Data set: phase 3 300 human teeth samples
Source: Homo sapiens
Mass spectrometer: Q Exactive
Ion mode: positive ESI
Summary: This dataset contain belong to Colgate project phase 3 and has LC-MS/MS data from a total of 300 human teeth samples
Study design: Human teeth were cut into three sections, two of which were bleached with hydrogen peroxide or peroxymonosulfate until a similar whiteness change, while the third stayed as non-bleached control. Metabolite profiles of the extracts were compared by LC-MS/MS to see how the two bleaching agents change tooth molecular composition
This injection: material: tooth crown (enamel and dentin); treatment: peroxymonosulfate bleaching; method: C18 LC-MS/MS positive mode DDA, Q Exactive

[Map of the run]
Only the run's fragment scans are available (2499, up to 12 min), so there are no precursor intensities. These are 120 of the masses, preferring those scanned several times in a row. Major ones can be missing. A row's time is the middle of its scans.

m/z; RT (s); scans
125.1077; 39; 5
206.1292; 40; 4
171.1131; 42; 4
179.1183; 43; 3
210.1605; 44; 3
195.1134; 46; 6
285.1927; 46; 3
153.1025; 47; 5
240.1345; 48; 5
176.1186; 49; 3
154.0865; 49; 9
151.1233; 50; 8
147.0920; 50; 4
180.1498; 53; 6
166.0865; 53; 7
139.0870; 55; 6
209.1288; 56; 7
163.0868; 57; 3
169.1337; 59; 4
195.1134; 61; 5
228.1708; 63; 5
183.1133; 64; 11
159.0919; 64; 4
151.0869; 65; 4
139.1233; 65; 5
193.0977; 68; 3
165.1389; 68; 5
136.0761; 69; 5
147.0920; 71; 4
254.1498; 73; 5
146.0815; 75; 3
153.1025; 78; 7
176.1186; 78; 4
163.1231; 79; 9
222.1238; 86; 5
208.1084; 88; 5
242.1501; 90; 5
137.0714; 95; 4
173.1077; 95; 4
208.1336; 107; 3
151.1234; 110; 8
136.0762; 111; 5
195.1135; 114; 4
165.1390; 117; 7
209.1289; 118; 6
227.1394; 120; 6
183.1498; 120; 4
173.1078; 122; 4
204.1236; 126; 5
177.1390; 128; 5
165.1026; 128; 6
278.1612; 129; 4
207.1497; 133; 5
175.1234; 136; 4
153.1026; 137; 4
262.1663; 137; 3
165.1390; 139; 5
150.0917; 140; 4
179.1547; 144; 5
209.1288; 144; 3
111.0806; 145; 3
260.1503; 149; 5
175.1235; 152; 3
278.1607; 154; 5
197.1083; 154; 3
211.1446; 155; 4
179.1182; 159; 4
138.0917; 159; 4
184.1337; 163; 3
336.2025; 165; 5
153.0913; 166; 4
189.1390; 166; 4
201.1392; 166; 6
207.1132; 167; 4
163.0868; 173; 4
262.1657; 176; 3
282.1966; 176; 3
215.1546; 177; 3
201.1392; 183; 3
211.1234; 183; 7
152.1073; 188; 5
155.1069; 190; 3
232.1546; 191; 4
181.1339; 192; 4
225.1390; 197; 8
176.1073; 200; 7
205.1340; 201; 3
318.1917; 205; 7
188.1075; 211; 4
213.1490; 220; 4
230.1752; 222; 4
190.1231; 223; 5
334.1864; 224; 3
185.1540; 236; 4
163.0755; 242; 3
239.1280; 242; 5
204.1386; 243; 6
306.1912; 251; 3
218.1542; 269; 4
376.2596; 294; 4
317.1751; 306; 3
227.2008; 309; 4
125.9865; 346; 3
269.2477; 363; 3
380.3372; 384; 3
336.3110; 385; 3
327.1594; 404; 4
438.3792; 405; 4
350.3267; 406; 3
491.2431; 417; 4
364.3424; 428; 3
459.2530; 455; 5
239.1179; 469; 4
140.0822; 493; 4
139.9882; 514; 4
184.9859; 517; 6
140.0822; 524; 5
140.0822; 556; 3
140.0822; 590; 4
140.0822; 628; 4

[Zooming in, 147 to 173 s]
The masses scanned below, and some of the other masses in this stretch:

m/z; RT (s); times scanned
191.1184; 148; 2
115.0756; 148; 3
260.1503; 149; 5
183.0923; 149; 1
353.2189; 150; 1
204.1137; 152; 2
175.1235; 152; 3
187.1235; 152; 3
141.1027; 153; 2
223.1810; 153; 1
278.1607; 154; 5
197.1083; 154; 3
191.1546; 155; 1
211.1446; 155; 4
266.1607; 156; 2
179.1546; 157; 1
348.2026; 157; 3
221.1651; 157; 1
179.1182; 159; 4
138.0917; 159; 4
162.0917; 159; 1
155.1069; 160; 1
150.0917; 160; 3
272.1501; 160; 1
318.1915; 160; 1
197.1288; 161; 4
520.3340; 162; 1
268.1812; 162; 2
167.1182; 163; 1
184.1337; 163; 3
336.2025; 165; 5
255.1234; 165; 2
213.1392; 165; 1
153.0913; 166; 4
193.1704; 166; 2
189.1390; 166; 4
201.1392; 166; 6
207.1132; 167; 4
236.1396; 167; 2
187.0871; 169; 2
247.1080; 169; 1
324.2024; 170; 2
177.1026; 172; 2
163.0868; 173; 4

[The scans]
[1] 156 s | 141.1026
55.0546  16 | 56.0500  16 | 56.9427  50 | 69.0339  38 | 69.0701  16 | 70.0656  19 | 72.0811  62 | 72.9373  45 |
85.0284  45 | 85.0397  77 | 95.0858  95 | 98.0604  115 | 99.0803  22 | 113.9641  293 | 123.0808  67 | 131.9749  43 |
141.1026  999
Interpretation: Ion C7H13N2O+, likely [M+H]+ of C7H12N2O; structure open.

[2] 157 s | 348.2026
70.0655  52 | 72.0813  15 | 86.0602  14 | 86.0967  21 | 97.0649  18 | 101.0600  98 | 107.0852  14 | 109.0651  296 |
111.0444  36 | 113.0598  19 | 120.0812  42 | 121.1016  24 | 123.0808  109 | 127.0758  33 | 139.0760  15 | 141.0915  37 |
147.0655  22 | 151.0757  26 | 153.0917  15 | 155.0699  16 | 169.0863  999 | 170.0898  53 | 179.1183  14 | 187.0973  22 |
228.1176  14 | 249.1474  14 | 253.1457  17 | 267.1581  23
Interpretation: Ion C16H30NO7+, likely [M+NH4]+ of C16H26O7; structure open. (p = 0.80).
Annotated peaks:
  101.0600 C5H9O2+
  109.0651 C7H9O+
  123.0808 C8H11O+
  169.0863 C9H13O3+

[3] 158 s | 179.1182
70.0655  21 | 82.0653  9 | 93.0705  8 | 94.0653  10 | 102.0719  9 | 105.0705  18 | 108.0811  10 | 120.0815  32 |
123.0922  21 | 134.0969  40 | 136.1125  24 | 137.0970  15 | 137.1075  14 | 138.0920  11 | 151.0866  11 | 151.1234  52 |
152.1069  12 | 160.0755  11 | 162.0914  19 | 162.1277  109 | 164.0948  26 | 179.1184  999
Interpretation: Composition C10H15N2O+; not identified further. (p = 0.96).
Annotated peaks:
  70.0655 C4H8N+
  82.0653 C5H8N+ (C5H7NO lost)
  93.0705 C7H9+ (C3H6N2O lost)
  94.0653 C6H8N+ (C4H7NO lost)
  105.0705 C8H9+ (C2H6N2O lost)
  108.0811 C7H10N+ (C3H5NO lost)
  120.0815 C8H10N+ (C2H5NO lost)
  123.0922 C7H11N2+ (C3H4O lost)
  134.0969 C9H12N+ (CH3NO lost)
  136.1125 C9H14N+ (HNCO lost)
  137.0970 C9H13O+ (CH2N2 lost)
  137.1075 C8H13N2+ (C2H2O lost)
  138.0920 C8H12NO+ (C2H3N lost)
  151.0866 C8H11N2O+ (C2H4 lost)
  151.1234 C9H15N2+ (CO lost)
  152.1069 C9H14NO+ (HCN lost)
  162.0914 C10H12NO+ (NH3 lost)
  164.0948 C9H12N2O+•
  179.1184 precursor

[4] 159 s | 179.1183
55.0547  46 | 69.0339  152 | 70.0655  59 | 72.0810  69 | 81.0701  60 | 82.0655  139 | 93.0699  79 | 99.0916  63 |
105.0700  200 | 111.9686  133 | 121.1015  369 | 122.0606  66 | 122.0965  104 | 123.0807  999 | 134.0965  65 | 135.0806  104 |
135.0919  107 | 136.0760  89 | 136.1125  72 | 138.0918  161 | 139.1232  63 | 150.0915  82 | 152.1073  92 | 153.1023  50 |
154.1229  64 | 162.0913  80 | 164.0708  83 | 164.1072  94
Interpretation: Composition C10H15N2O+; not identified further. (p = 0.93).
Annotated peaks:
  55.0547 C4H7+
  69.0339 C4H5O+
  70.0655 C4H8N+
  72.0810 C4H10N+
  81.0701 C6H9+ (C4H6N2O lost)
  82.0655 C5H8N+ (C5H7NO lost)
  93.0699 C7H9+ (C3H6N2O lost)
  99.0916 C5H11N2+ (C5H4O lost)
  105.0700 C8H9+ (C2H6N2O lost)
  121.1015 C9H13+ (CH2N2O lost)
  122.0606 C7H8NO+ (C3H7N lost)
  122.0965 C8H12N+ (C2H3NO lost)
  123.0807 C8H11O+ (C2H4N2 lost)
  134.0965 C9H12N+ (CH3NO lost)
  135.0806 C9H11O+ (CH4N2 lost)
  135.0919 C8H11N2+ (C2H4O lost)
  136.0760 C8H10NO+ (C2H5N lost)
  136.1125 C9H14N+ (HNCO lost)
  138.0918 C8H12NO+ (C2H3N lost)
  150.0915 C9H12NO+ (CH3N lost)
  152.1073 C9H14NO+ (HCN lost)
  153.1023 C8H13N2O+ (C2H2 lost)
  162.0913 C10H12NO+ (NH3 lost)

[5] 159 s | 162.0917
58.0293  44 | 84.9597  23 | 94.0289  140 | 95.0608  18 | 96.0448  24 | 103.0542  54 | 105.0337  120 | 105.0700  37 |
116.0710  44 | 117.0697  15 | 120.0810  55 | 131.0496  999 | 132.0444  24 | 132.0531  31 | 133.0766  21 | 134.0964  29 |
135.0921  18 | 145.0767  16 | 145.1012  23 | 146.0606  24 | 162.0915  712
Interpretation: [M+H]+ of C10H11NO, probably N-methyl-3-phenylprop-2-enamide, CNC(=O)C=Cc1ccccc1. (p = 0.74).
Annotated peaks:
  58.0293 C2H4NO+
  94.0289 C5H4NO+ (C5H8 lost)
  103.0542 C8H7+ (piece *C=Cc1ccccc1)
  105.0337 C7H5O+ (C3H7N lost)
  120.0810 C8H10N+ (C2H2O lost)
  131.0496 C9H7O+ (CH5N lost)
  162.0915 precursor
Possible structures for C10H11NO [M+H]+ (probability):
  N-methyl-3-phenylprop-2-enamide, CNC(=O)C=Cc1ccccc1 (74%)
  other (26%)

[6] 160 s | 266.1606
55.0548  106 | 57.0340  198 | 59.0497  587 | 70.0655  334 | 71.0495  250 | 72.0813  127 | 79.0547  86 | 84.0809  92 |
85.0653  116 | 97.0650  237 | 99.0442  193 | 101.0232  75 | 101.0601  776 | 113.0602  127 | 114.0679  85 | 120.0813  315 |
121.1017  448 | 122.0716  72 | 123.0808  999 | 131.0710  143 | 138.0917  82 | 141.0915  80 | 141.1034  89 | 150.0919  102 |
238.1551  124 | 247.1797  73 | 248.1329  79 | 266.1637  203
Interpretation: Composition C11H24NO6+; not identified further. (p = 0.99).
Annotated peaks:
  55.0548 C4H7+
  57.0340 C3H5O+
  59.0497 C3H7O+
  71.0495 C4H7O+
  79.0547 C6H7+
  85.0653 C5H9O+
  97.0650 C6H9O+
  99.0442 C5H7O2+
  101.0232 C4H5O3+
  101.0601 C5H9O2+
  113.0602 C6H9O2+
  121.1017 C9H13+
  123.0808 C8H11O+
  131.0710 C6H11O3+
  141.0915 C8H13O2+
  150.0919 C9H12NO+

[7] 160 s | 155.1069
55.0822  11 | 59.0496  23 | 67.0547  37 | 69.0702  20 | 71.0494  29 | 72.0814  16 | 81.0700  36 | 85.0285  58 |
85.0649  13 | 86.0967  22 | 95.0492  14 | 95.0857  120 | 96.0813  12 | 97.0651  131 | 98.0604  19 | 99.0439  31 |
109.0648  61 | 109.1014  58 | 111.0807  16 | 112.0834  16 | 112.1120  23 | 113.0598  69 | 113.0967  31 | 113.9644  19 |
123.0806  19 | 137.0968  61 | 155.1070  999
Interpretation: Precursor ion composition C9H15O2+; no structure assigned.
Annotated peaks:
  59.0496 C3H7O+ (C6H8O lost)
  67.0547 C5H7+ (C4H8O2 lost)
  69.0702 C5H9+ (C4H6O2 lost)
  71.0494 C4H7O+ (C5H8O lost)
  81.0700 C6H9+ (C3H6O2 lost)
  85.0285 C4H5O2+ (C5H10 lost)
  85.0649 C5H9O+ (C4H6O lost)
  95.0492 C6H7O+ (C3H8O lost)
  95.0857 C7H11+ (C2H4O2 lost)
  97.0651 C6H9O+ (C3H6O lost)
  99.0439 C5H7O2+ (C4H8 lost)
  109.0648 C7H9O+ (C2H6O lost)
  109.1014 C8H13+ (CH2O2 lost)
  111.0807 C7H11O+ (C2H4O lost)
  113.0598 C6H9O2+ (C3H6 lost)
  113.0967 C7H13O+ (C2H2O lost)
  123.0806 C8H11O+ (CH4O lost)
  137.0968 C9H13O+ (H2O lost)
  155.1070 precursor

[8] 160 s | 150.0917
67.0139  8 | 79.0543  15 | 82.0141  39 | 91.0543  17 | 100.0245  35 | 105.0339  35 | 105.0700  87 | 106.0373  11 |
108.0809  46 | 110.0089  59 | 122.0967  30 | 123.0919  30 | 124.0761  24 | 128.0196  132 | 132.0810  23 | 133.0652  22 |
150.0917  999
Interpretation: Composition C9H12NO+; not identified further. (p = 0.97).
Annotated peaks:
  79.0543 C6H7+ (C3H5NO lost)
  91.0543 C7H7+ (C2H5NO lost)
  105.0339 C7H5O+ (C2H7N lost)
  105.0700 C8H9+ (CH3NO lost)
  108.0809 C7H10N+ (C2H2O lost)
  122.0967 C8H12N+ (CO lost)
  124.0761 C7H10NO+ (C2H2 lost)
  132.0810 C9H10N+ (H2O lost)
  133.0652 C9H9O+ (NH3 lost)
  150.0917 precursor

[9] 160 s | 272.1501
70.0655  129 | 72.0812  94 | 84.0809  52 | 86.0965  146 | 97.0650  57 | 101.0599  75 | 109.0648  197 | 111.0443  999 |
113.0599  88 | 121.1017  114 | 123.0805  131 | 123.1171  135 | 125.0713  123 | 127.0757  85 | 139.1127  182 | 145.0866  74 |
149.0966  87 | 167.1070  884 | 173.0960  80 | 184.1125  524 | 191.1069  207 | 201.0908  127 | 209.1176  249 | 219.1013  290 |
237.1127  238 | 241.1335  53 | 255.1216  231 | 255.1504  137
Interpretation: Ion C13H22NO5+, likely [M+NH4]+ of C13H18O5; structure open. (p = 0.96).
Annotated peaks:
  97.0650 C6H9O+
  101.0599 C5H9O2+
  109.0648 C7H9O+
  111.0443 C6H7O2+
  113.0599 C6H9O2+
  121.1017 C9H13+
  123.0805 C8H11O+
  123.1171 C9H15+
  127.0757 C7H11O2+
  139.1127 C9H15O+
  145.0866 C7H13O3+
  149.0966 C10H13O+
  167.1070 C10H15O2+
  173.0960 C12H13O+
  191.1069 C12H15O2+
  201.0908 C13H13O2+
  209.1176 C12H17O3+ (CH5NO2 lost)
  219.1013 C13H15O3+ (2 H2O + NH3 lost)
  237.1127 C13H17O4+ (H2O + NH3 lost)

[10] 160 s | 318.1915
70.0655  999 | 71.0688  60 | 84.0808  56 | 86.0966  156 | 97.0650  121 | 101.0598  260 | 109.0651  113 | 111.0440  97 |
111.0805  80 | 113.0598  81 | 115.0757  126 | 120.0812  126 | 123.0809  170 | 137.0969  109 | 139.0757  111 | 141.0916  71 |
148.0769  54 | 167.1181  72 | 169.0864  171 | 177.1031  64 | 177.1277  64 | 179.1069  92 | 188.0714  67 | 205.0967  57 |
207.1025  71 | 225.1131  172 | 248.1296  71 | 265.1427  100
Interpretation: Composition C15H28NO6+; not identified further. A better scan would help confirm this. (p = 0.96).
Annotated peaks:
  97.0650 C6H9O+
  101.0598 C5H9O2+
  109.0651 C7H9O+
  111.0440 C6H7O2+
  111.0805 C7H11O+
  113.0598 C6H9O2+
  115.0757 C6H11O2+
  123.0809 C8H11O+
  137.0969 C9H13O+
  139.0757 C8H11O2+
  141.0916 C8H13O2+
  169.0864 C9H13O3+
  177.1277 C12H17O+
  207.1025 C12H15O3+
  225.1131 C12H17O4+
  248.1296 C14H18NO3+

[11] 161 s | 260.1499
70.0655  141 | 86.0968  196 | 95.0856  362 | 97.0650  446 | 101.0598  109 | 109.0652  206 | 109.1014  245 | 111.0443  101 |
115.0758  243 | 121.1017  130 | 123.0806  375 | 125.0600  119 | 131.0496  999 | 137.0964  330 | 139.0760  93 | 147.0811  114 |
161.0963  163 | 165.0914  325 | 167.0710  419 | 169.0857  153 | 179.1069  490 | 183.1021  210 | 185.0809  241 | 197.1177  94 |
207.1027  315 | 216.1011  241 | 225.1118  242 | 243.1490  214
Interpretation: Ion C12H22NO5+, likely [M+NH4]+ of C12H18O5; structure open. (p = 0.88).
Annotated peaks:
  95.0856 C7H11+
  97.0650 C6H9O+
  101.0598 C5H9O2+
  109.0652 C7H9O+
  109.1014 C8H13+
  111.0443 C6H7O2+
  115.0758 C6H11O2+
  121.1017 C9H13+
  123.0806 C8H11O+
  125.0600 C7H9O2+
  131.0496 C9H7O+
  137.0964 C9H13O+
  139.0760 C8H11O2+
  147.0811 C10H11O+
  161.0963 C11H13O+
  165.0914 C10H13O2+
  167.0710 C9H11O3+
  169.0857 C9H13O3+ (C3H9NO2 lost)
  179.1069 C11H15O2+
  183.1021 C10H15O3+ (C2H7NO2 lost)
  185.0809 C9H13O4+ (C3H9NO lost)
  197.1177 C11H17O3+ (CH5NO2 lost)
  207.1027 C12H15O3+ (2 H2O + NH3 lost)
  225.1118 C12H17O4+ (H2O + NH3 lost)

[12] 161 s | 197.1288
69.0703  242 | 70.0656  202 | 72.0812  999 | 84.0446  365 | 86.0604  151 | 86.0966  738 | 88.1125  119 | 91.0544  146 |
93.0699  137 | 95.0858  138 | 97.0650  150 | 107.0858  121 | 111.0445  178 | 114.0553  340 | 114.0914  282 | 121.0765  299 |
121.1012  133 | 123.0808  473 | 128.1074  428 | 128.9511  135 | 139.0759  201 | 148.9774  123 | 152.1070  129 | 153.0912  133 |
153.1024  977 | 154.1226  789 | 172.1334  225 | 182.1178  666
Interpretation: Tentative composition C10H17N2O2+. (p = 0.75).
Annotated peaks:
  69.0703 C5H9+
  70.0656 C4H8N+
  72.0812 C4H10N+
  84.0446 C4H6NO+
  86.0604 C4H8NO+
  86.0966 C5H12N+
  88.1125 C5H14N+
  91.0544 C7H7+
  93.0699 C7H9+
  95.0858 C7H11+
  97.0650 C6H9O+
  107.0858 C8H11+ (C2H6N2O2 lost)
  111.0445 C6H7O2+ (C4H10N2 lost)
  114.0553 C5H8NO2+ (C5H9N lost)
  114.0914 C6H12NO+ (C4H5NO lost)
  121.0765 C7H9N2+ (C3H8O2 lost)
  121.1012 C9H13+ (CH4N2O2 lost)
  123.0808 C8H11O+ (C2H6N2O lost)
  128.1074 C7H14NO+ (C3H3NO lost)
  139.0759 C8H11O2+ (C2H6N2 lost)
  152.1070 C9H14NO+ (CH3NO lost)
  153.0912 C9H13O2+ (CH4N2 lost)
  153.1024 C8H13N2O+ (C2H4O lost)
  154.1226 C9H16NO+ (HNCO lost)

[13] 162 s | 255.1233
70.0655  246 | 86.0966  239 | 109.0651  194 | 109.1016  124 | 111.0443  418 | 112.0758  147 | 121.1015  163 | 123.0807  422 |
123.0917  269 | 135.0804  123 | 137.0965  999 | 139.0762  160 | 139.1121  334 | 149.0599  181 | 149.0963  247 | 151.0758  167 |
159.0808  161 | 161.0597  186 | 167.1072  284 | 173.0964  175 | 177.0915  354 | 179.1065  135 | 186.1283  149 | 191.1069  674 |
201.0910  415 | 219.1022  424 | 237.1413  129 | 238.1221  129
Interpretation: Elutes with scan 9, and the two masses fit one molecule, C13H18O5, as [M+NH4]+ there and [M+H]+ here. From this scan alone: Neutral losses: 2 H2O to 219.1022, 3 H2O to 201.0910, CH2O2 + H2O to 191.1069, C5H8O4 to 123.0807. Fragments with one fitting formula: 167.1072 C10H15O2+, 151.0758 C9H11O2+, 149.0963 C10H13O+, 139.1121 C9H15O+, 139.0762 C8H11O2+, 137.0965 C9H13O+, 135.0804 C9H11O+, 123.0917 C7H11N2+, 123.0807 C8H11O+, 121.1015 C9H13+, 112.0758 C6H10NO+, 111.0443 C6H7O2+, 109.1016 C8H13+, 109.0651 C7H9O+, 86.0966 C5H12N+, 70.0655 C4H8N+. Commonly read as 86.0966 (leucine or isoleucine immonium), 70.0655 (proline immonium), though other structures fit.

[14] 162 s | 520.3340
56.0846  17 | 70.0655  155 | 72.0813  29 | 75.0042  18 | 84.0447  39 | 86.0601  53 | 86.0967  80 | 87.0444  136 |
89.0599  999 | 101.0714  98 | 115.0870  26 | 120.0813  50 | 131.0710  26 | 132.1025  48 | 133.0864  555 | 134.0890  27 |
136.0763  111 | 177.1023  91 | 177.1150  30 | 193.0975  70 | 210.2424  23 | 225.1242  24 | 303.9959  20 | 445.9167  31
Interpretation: Tentative composition C22H50NO12+. (p = 0.79). Class: Organooxygen compounds.
Annotated peaks:
  87.0444 C4H7O2+
  89.0599 C4H9O2+
  133.0864 C6H13O3+

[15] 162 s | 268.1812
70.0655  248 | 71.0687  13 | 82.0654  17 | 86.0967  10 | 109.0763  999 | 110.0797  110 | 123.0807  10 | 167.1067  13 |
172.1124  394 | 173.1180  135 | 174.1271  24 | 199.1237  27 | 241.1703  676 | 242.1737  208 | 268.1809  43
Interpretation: Composition C17H22N3+; not identified further. (p = 0.99).
Annotated peaks:
  70.0655 C4H8N+
  109.0763 C6H9N2+
  172.1124 C12H14N+ (C5H8N2 lost)
  241.1703 C16H21N2+ (HCN lost)
  268.1809 precursor

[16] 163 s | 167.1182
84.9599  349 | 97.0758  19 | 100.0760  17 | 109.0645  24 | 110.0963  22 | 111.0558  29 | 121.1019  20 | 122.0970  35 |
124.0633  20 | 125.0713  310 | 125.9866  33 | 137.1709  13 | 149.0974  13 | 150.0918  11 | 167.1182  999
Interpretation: Composition C9H15N2O+; not identified further.

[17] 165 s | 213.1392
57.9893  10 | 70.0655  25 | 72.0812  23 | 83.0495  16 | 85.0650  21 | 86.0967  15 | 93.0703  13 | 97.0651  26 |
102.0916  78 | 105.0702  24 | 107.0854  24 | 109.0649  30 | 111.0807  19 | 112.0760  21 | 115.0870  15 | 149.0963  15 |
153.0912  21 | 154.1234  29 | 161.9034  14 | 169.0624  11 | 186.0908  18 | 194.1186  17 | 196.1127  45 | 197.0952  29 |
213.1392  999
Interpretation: Tentative composition C14H17N2+.

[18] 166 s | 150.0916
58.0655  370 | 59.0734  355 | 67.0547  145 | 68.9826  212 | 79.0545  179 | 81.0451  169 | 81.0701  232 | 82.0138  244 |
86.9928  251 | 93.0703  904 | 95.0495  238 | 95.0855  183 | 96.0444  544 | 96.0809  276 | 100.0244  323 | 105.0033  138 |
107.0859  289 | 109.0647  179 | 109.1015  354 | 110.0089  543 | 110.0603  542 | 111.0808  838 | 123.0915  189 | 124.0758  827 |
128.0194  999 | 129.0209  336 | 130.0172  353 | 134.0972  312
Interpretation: Composition C9H12NO+; not identified further. (p = 0.93).
Annotated peaks:
  58.0655 C3H8N+ (C6H4O lost)
  67.0547 C5H7+ (C4H5NO lost)
  79.0545 C6H7+ (C3H5NO lost)
  81.0701 C6H9+ (C3H3NO lost)
  93.0703 C7H9+ (C2H3NO lost)
  95.0495 C6H7O+ (C3H5N lost)
  95.0855 C7H11+ (C2HNO lost)
  96.0444 C5H6NO+ (C4H6 lost)
  96.0809 C6H10N+ (C3H2O lost)
  107.0859 C8H11+ (HNCO lost)
  109.0647 C7H9O+ (C2H3N lost)
  110.0603 C6H8NO+ (C3H4 lost)
  111.0808 C7H11O+ (C2HN lost)
  124.0758 C7H10NO+ (C2H2 lost)

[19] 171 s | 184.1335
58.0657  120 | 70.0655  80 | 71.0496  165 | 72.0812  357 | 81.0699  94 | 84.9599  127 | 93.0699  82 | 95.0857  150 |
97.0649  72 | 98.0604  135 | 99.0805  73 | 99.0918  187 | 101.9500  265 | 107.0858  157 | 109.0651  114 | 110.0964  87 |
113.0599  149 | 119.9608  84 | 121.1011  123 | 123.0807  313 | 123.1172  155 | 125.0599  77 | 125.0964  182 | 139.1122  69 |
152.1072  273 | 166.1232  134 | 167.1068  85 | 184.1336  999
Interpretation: Composition C10H18NO2+; not identified further. (p = 1.00).
Annotated peaks:
  58.0657 C3H8N+
  70.0655 C4H8N+
  71.0496 C4H7O+
  72.0812 C4H10N+
  81.0699 C6H9+
  93.0699 C7H9+ (C3H9NO2 lost)
  95.0857 C7H11+ (C3H7NO2 lost)
  97.0649 C6H9O+ (C4H9NO lost)
  98.0604 C5H8NO+ (C5H10O lost)
  99.0805 C6H11O+ (C4H7NO lost)
  107.0858 C8H11+ (C2H7NO2 lost)
  109.0651 C7H9O+ (C3H9NO lost)
  110.0964 C7H12N+ (C3H6O2 lost)
  113.0599 C6H9O2+ (C4H9N lost)
  121.1011 C9H13+ (CH5NO2 lost)
  123.0807 C8H11O+ (C2H7NO lost)
  123.1172 C9H15+ (CH3NO2 lost)
  125.0599 C7H9O2+ (C3H9N lost)
  125.0964 C8H13O+ (C2H5NO lost)
  139.1122 C9H15O+ (CH3NO lost)
  152.1072 C9H14NO+ (CH4O lost)
  166.1232 C10H16NO+ (H2O lost)
  167.1068 C10H15O2+ (NH3 lost)
  184.1336 precursor

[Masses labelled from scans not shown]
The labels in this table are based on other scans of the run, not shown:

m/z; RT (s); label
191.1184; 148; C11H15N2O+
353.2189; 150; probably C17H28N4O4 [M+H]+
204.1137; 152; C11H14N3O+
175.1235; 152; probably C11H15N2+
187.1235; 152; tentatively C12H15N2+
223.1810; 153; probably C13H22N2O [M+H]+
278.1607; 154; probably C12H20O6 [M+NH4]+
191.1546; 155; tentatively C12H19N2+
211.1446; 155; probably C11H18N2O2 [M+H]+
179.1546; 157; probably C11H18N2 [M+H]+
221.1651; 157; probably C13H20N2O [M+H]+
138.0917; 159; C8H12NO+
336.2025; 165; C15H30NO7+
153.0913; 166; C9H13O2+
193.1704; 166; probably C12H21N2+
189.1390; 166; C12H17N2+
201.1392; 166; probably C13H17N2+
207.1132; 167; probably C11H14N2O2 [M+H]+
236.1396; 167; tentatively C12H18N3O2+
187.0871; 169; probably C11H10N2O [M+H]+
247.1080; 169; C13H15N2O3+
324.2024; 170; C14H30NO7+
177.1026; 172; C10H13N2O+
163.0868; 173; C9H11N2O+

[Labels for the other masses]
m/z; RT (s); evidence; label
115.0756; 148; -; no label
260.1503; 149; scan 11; probably C12H18O5 [M+NH4]+
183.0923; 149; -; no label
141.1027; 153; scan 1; probably C7H12N2O [M+H]+
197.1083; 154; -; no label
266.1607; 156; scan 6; C11H24NO6+
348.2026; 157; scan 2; probably C16H26O7 [M+NH4]+
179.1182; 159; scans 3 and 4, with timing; probably [M+NH4]+ of the molecule that gives 162.0917 (likely N-methyl-3-phenylprop-2-enamide)
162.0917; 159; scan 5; likely N-methyl-3-phenylprop-2-enamide, C10H11NO [M+H]+
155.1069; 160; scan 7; C9H15O2+
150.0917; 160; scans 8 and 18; C9H12NO+
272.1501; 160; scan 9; probably C13H18O5 [M+NH4]+
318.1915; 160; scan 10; probably C15H28NO6+
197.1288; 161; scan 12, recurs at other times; tentatively C10H17N2O2+ (perhaps background, or a peak's tail)
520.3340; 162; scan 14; tentatively C22H50NO12+
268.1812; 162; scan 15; C17H22N3+
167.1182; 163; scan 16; probably C9H15N2O+
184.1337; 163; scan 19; C10H18NO2+
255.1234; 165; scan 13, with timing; probably [M+H]+ of the molecule that gives 272.1501 (C13H18O5)
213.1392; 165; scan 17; tentatively C14H17N2+

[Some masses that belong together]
- At 159 s, 2 masses probably come from one molecule, likely N-methyl-3-phenylprop-2-enamide (C10H11NO): 162.0917 [M+H]+ and 179.1182 [M+NH4]+.
- At 160 s, 2 masses probably come from one molecule, C13H18O5: 272.1501 [M+NH4]+ and 255.1234 [M+H]+.